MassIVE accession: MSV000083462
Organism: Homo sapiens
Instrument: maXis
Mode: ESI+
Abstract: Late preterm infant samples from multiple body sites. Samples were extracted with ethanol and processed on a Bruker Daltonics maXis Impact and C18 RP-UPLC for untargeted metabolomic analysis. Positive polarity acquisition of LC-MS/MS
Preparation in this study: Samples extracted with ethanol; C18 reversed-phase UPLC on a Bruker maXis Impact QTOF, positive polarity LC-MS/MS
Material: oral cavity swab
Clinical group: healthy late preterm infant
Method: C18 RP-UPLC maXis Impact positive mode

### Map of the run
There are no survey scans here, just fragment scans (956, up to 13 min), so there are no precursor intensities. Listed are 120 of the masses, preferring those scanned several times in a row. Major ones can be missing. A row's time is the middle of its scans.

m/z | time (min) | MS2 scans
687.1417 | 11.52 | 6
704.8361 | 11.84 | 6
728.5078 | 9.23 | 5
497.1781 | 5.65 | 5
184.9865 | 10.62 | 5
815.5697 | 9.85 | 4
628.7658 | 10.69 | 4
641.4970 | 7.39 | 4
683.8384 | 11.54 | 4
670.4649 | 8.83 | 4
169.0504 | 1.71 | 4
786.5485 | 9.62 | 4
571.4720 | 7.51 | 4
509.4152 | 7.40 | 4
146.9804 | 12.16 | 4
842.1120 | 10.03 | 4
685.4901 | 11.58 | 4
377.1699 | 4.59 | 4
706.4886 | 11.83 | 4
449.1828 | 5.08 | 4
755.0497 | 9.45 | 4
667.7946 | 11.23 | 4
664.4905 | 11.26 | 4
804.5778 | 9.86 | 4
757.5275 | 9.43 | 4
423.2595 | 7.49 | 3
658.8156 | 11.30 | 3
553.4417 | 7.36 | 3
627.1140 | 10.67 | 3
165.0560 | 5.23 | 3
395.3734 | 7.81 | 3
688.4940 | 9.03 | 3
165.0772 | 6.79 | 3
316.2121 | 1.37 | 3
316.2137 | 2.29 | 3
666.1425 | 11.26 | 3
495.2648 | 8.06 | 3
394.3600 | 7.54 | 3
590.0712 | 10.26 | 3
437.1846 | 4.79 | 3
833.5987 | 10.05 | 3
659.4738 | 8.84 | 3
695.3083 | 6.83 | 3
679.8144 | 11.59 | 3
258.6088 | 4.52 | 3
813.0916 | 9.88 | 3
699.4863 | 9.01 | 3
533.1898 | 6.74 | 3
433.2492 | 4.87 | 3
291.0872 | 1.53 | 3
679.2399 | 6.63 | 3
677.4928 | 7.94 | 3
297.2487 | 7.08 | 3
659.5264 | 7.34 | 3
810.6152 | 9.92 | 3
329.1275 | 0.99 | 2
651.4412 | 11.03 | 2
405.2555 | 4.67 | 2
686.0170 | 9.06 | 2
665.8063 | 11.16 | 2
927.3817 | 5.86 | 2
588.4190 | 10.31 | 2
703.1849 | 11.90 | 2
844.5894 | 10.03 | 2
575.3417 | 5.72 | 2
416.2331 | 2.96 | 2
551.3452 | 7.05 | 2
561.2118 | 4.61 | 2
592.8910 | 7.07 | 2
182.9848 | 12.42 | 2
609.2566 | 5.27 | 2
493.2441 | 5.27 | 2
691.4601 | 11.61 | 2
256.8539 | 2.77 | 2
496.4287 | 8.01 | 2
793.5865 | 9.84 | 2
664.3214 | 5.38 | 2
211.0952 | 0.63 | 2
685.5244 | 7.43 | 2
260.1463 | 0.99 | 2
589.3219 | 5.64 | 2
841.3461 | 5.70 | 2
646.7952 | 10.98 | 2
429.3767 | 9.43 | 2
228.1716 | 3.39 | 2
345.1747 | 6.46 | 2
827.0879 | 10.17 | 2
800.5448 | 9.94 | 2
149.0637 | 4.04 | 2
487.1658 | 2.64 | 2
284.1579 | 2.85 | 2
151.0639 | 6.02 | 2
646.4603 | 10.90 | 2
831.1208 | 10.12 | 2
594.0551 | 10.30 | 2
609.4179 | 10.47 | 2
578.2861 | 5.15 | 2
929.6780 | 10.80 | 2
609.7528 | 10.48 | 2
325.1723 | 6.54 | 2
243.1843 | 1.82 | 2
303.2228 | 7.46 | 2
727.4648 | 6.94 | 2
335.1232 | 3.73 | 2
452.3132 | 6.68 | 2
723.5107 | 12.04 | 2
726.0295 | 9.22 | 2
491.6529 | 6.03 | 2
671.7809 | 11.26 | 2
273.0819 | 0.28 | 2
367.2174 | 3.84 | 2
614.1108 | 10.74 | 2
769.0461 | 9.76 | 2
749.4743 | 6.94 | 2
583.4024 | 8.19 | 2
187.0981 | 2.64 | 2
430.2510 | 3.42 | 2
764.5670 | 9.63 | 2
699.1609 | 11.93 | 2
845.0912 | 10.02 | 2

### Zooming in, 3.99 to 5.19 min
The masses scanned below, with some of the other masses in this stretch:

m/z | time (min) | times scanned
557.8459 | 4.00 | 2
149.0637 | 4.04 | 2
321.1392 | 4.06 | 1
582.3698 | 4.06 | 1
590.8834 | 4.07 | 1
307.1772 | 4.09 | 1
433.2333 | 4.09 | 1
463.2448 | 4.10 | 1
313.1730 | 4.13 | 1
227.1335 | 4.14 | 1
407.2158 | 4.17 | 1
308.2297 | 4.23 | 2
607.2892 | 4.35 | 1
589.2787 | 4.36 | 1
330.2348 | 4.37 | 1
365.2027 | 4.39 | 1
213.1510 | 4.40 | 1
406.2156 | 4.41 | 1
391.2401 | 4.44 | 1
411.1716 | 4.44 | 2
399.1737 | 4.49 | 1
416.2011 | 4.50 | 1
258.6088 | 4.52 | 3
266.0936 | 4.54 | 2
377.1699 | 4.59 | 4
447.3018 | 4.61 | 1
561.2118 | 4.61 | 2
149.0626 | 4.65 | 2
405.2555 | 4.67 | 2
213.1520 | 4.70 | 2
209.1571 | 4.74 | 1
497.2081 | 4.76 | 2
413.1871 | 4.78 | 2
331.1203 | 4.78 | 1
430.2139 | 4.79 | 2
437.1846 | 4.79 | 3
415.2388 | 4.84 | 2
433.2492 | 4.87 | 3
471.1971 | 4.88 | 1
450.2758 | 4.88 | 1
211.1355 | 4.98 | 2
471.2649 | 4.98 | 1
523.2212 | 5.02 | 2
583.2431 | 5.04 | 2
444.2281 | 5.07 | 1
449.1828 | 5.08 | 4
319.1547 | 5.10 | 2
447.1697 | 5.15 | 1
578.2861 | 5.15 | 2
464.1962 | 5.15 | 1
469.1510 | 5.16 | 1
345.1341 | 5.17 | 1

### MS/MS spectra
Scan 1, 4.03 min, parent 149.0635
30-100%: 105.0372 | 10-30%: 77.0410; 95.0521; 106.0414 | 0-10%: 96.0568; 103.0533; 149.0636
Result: Ranked ion formulas (unconfirmed): C6H13O2S+ 0.47.

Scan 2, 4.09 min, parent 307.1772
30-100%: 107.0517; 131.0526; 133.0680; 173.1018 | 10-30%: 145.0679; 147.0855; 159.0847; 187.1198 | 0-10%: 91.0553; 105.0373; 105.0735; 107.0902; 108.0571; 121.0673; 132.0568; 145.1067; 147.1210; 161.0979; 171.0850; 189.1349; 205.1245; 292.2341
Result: Ranked ion formulas (unconfirmed): C15H31O2S2+ 0.25.

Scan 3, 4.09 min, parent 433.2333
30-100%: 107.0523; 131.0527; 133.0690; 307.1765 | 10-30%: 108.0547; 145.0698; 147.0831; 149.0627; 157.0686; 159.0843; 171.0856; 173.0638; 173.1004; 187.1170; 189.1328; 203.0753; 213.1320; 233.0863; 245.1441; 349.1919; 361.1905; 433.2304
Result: Best ion formula, uncertain: C23H33N2O6+. This ion alone may not settle the call. Some main peaks are unassigned, so the spectrum may be mixed.

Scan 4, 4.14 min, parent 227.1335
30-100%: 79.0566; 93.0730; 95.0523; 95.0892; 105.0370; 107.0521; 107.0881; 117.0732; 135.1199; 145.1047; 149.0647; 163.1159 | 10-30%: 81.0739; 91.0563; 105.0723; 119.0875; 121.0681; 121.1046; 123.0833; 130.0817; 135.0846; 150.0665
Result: Mass differences fit C6H10O4 to 81.0739.

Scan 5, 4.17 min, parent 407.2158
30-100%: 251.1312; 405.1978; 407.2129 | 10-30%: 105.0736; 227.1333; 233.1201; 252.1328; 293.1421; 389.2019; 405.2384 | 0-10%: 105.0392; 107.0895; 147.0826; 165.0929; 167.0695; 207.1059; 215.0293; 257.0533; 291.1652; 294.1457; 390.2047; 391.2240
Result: Ranked ion formulas (unconfirmed): C22H29F2N2O3+ 0.76. The first would be C22H28F2N2O3 as [M+H]+.

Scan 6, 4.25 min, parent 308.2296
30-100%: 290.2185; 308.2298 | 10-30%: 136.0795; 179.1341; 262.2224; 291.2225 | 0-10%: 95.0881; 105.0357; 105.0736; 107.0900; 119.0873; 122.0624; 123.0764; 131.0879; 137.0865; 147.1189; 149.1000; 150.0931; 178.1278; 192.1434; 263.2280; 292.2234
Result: Mass differences fit H2O to 290.2185, CH2O2 to 262.2224.

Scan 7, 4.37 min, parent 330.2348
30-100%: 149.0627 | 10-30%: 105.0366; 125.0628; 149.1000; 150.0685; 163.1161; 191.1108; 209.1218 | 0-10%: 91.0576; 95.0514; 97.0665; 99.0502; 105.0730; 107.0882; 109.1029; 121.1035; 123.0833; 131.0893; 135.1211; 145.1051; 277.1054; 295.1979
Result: Low-mass fragments fit 121.1035 C9H13+, 109.1029 C8H13+.

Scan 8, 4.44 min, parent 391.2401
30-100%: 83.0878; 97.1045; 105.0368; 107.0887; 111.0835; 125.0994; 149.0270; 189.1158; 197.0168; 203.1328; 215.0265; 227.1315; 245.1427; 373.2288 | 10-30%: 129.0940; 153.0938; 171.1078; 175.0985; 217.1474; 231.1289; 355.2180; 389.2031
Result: Mass differences fit H2O to 373.2288, 2 H2O to 355.2180.

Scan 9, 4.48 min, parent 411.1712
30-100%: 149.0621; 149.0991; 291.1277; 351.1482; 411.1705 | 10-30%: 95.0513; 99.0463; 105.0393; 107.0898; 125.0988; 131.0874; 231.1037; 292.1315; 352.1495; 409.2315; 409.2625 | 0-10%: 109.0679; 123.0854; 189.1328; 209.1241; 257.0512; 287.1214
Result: Mass differences fit C2H4O2 to 351.1482. Low-mass fragments fit 99.0463 C5H7O2+, 95.0513 C6H7O+.

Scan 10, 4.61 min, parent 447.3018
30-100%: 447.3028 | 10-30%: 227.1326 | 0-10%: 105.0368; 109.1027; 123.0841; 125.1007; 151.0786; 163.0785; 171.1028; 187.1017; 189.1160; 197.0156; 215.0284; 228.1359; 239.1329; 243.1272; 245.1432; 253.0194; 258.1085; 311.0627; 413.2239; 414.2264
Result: Low-mass fragments fit 109.1027 C8H13+.

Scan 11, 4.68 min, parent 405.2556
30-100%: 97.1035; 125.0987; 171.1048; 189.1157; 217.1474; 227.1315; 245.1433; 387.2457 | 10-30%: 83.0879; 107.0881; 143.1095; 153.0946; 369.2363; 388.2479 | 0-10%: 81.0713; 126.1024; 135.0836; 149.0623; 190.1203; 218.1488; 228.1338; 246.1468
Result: Mass differences fit H2O to 387.2457, 2 H2O to 369.2363. Low-mass fragments fit 81.0713 C6H9+.

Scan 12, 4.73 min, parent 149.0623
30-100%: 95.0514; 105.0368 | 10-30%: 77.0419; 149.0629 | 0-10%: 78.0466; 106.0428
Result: Ranked ion formulas (unconfirmed): C6H13O2S+ 0.13. Low-mass fragments fit 95.0514 C6H7O+.

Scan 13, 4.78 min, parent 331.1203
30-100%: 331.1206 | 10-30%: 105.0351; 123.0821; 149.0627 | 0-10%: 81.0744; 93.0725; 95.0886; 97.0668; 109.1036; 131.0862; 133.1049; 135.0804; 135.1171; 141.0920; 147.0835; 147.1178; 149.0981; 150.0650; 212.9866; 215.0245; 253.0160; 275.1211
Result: Composition C18H19O6+; not identified further. This scan alone may not settle the call.

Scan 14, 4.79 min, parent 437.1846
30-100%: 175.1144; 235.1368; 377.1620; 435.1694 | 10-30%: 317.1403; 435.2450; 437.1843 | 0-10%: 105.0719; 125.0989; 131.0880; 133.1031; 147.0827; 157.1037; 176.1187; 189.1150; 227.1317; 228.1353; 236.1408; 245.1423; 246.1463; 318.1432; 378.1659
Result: Ion C20H30NaO9+, likely [M+Na]+ of C20H30O9; structure open. Some main peaks are unassigned, so the spectrum may be mixed.

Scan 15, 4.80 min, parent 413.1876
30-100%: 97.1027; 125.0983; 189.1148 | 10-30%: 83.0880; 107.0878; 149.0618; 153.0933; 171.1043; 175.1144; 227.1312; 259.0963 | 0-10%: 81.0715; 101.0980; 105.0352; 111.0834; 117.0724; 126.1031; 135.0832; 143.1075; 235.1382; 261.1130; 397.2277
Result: Low-mass fragments fit 125.0983 C8H13O+, 107.0878 C8H11+, 97.1027 C7H13+.

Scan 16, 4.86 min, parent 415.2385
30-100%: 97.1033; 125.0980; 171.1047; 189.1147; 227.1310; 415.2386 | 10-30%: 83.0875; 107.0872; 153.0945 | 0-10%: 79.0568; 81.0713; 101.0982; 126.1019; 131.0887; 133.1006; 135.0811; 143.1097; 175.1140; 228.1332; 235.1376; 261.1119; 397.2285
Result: Best ion formula, uncertain: C21H35O8+. Confidence 0.67.

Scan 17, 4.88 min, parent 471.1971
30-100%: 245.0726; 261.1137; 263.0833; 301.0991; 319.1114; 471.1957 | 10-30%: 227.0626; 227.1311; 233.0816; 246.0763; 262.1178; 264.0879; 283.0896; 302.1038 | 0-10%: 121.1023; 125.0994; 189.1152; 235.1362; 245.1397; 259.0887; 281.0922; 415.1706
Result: Best ion formula, uncertain: C24H32NaO8+. This scan alone may not settle the call. Some main peaks are unassigned, so the spectrum may be mixed.

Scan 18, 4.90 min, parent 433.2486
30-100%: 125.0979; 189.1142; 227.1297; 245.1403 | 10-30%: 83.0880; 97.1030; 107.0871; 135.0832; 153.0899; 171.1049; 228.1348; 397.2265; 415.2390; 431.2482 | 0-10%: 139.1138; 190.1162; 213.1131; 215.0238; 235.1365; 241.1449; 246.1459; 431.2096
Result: Best ion formula, uncertain: C21H37O9+.

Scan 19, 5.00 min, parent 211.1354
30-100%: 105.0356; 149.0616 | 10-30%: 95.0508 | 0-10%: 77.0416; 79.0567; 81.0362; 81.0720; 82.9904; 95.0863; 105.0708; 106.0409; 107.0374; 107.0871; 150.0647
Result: Best ion formula, uncertain: C12H19O3+. This scan alone may not settle the call. Confidence 0.76.

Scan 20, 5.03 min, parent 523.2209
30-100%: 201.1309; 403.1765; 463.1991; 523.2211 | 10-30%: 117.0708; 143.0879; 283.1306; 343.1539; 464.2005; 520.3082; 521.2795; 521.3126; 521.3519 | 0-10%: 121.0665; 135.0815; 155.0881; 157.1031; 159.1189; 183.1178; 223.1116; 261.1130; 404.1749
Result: Assigned ions: 343.1539 C18H24NaO5+, 159.1189 C12H15+, 143.0879 C11H11+, 135.0815 C9H11O+, 121.0665 C8H9O+, 117.0708 C9H9+. Ion C24H36NaO11+, likely [M+Na]+ of C24H36O11; structure open. Confidence 0.88.

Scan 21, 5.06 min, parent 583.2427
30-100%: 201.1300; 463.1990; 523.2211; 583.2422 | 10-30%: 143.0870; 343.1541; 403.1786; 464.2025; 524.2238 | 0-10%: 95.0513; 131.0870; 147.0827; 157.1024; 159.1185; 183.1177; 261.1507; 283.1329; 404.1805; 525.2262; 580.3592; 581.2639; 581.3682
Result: Fragment formulas: 343.1541 C18H24NaO5+, 261.1507 C16H21O3+, 201.1300 C14H17O+, 159.1185 C12H15+, 143.0870 C11H11+, 95.0513 C6H7O+. Best ion formula, uncertain: C26H40NaO13+. Confidence 0.58.

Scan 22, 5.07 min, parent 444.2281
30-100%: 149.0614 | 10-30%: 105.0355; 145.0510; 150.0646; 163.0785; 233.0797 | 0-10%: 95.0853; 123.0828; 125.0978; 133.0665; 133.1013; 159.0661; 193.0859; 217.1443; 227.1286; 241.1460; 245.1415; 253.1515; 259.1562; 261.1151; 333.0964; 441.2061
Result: Best ion formula, uncertain: C21H34NO9+. This scan alone may not settle the call. Confidence 0.68.

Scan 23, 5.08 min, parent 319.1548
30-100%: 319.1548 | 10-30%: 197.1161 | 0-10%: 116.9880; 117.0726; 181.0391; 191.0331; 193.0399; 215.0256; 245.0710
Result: Ion C16H24NaO5+, likely [M+Na]+ of C16H24O5; structure open. Confidence 0.87. Class: Benzene and substituted derivatives. This scan alone may not settle the call.
Possible structures for C16H24O5 [M+Na]+ (probability): 2-[2-(2-propoxyethoxy)ethoxy]ethyl benzoate, CCCOCCOCCOCCOC(=O)c1ccccc1 (in silico) (0.11); 2-[2-(2-propan-2-yloxyethoxy)ethoxy]ethyl benzoate, CC(C)OCCOCCOCCOC(=O)c1ccccc1 (0.10); other (0.79)

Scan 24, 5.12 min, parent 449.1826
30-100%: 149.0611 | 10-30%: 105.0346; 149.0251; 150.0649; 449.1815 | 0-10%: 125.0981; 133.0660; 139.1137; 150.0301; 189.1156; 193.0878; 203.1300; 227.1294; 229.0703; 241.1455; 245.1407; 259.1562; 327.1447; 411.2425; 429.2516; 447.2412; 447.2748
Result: Best ion formula, uncertain: C21H30NaO9+. This scan alone may not settle the call. Confidence 0.83.

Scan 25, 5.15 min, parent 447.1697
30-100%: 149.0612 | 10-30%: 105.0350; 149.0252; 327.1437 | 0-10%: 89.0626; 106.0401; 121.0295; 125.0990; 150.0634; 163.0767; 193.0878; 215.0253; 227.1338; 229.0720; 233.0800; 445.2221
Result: Best ion formula, uncertain: C23H27O9+. Confidence 0.61.
Possible structures for C23H26O9 [M+H]+ (probability): O=C(OCCOCCOCCOCCOC(=O)c1ccccc1C(=O)O)c1ccccc1 (in silico) (0.15); other (0.85)

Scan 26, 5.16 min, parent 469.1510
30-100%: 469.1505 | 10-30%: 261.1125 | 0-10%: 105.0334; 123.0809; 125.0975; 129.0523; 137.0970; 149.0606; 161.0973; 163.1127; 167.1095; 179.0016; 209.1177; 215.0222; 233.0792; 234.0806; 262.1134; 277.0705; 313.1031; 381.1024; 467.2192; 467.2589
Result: Ion C23H26NaO9+, likely [M+Na]+ of C23H26O9; structure open. Confidence 0.86. Class: Benzene and substituted derivatives. This ion alone may not settle the call.

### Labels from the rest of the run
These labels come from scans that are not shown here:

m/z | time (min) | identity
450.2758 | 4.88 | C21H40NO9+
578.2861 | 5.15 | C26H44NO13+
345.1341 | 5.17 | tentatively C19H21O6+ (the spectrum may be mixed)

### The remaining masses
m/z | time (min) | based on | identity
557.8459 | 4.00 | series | likely a PEG-type polymer or detergent, in a series 44.026 Da apart in neutral mass
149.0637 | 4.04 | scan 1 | unassigned
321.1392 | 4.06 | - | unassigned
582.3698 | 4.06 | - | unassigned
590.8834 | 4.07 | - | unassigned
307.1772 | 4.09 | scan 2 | unassigned
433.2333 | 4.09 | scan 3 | tentatively C23H33N2O6+ (the spectrum may be mixed)
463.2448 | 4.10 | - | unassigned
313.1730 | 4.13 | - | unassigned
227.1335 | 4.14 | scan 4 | unassigned
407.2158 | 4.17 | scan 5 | unassigned
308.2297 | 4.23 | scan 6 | unassigned
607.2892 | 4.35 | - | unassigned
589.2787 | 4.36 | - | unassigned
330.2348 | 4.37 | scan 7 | unassigned
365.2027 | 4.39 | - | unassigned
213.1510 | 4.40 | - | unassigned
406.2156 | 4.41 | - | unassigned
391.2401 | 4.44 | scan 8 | unassigned
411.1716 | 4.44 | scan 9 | unassigned
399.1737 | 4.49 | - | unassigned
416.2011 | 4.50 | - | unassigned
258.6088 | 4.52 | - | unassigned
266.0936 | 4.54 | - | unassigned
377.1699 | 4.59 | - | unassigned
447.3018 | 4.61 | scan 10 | unassigned
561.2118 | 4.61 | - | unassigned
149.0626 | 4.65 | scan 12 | unassigned
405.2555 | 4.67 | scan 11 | unassigned
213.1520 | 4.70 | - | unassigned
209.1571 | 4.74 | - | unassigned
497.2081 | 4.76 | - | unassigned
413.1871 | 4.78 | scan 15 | unassigned
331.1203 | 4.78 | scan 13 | probably C18H19O6+
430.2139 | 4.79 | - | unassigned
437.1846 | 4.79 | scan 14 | probably C20H30O9 [M+Na]+ (the spectrum may be mixed)
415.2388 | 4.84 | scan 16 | tentatively C21H35O8+
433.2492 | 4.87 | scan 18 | tentatively C21H37O9+
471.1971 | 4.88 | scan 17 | tentatively C24H32NaO8+ (the spectrum may be mixed)
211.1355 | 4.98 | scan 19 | tentatively C12H19O3+
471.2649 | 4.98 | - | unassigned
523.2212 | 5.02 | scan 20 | probably C24H36O11 [M+Na]+
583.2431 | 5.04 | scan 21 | tentatively C26H40NaO13+
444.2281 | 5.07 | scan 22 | tentatively C21H34NO9+
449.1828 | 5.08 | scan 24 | tentatively C21H30NaO9+
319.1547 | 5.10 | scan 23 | probably C16H24O5 [M+Na]+
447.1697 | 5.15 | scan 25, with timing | probably [M+H]+ of the molecule that gives 469.1510 (C23H26O9)
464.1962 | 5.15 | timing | probably [M+NH4]+ of the molecule that gives 469.1510 (C23H26O9)
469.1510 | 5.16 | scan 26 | probably C23H26O9 [M+Na]+

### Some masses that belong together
- At 5.16 min, 3 masses probably come from one molecule, C23H26O9: 469.1510 [M+Na]+, 447.1697 [M+H]+ and 464.1962 [M+NH4]+.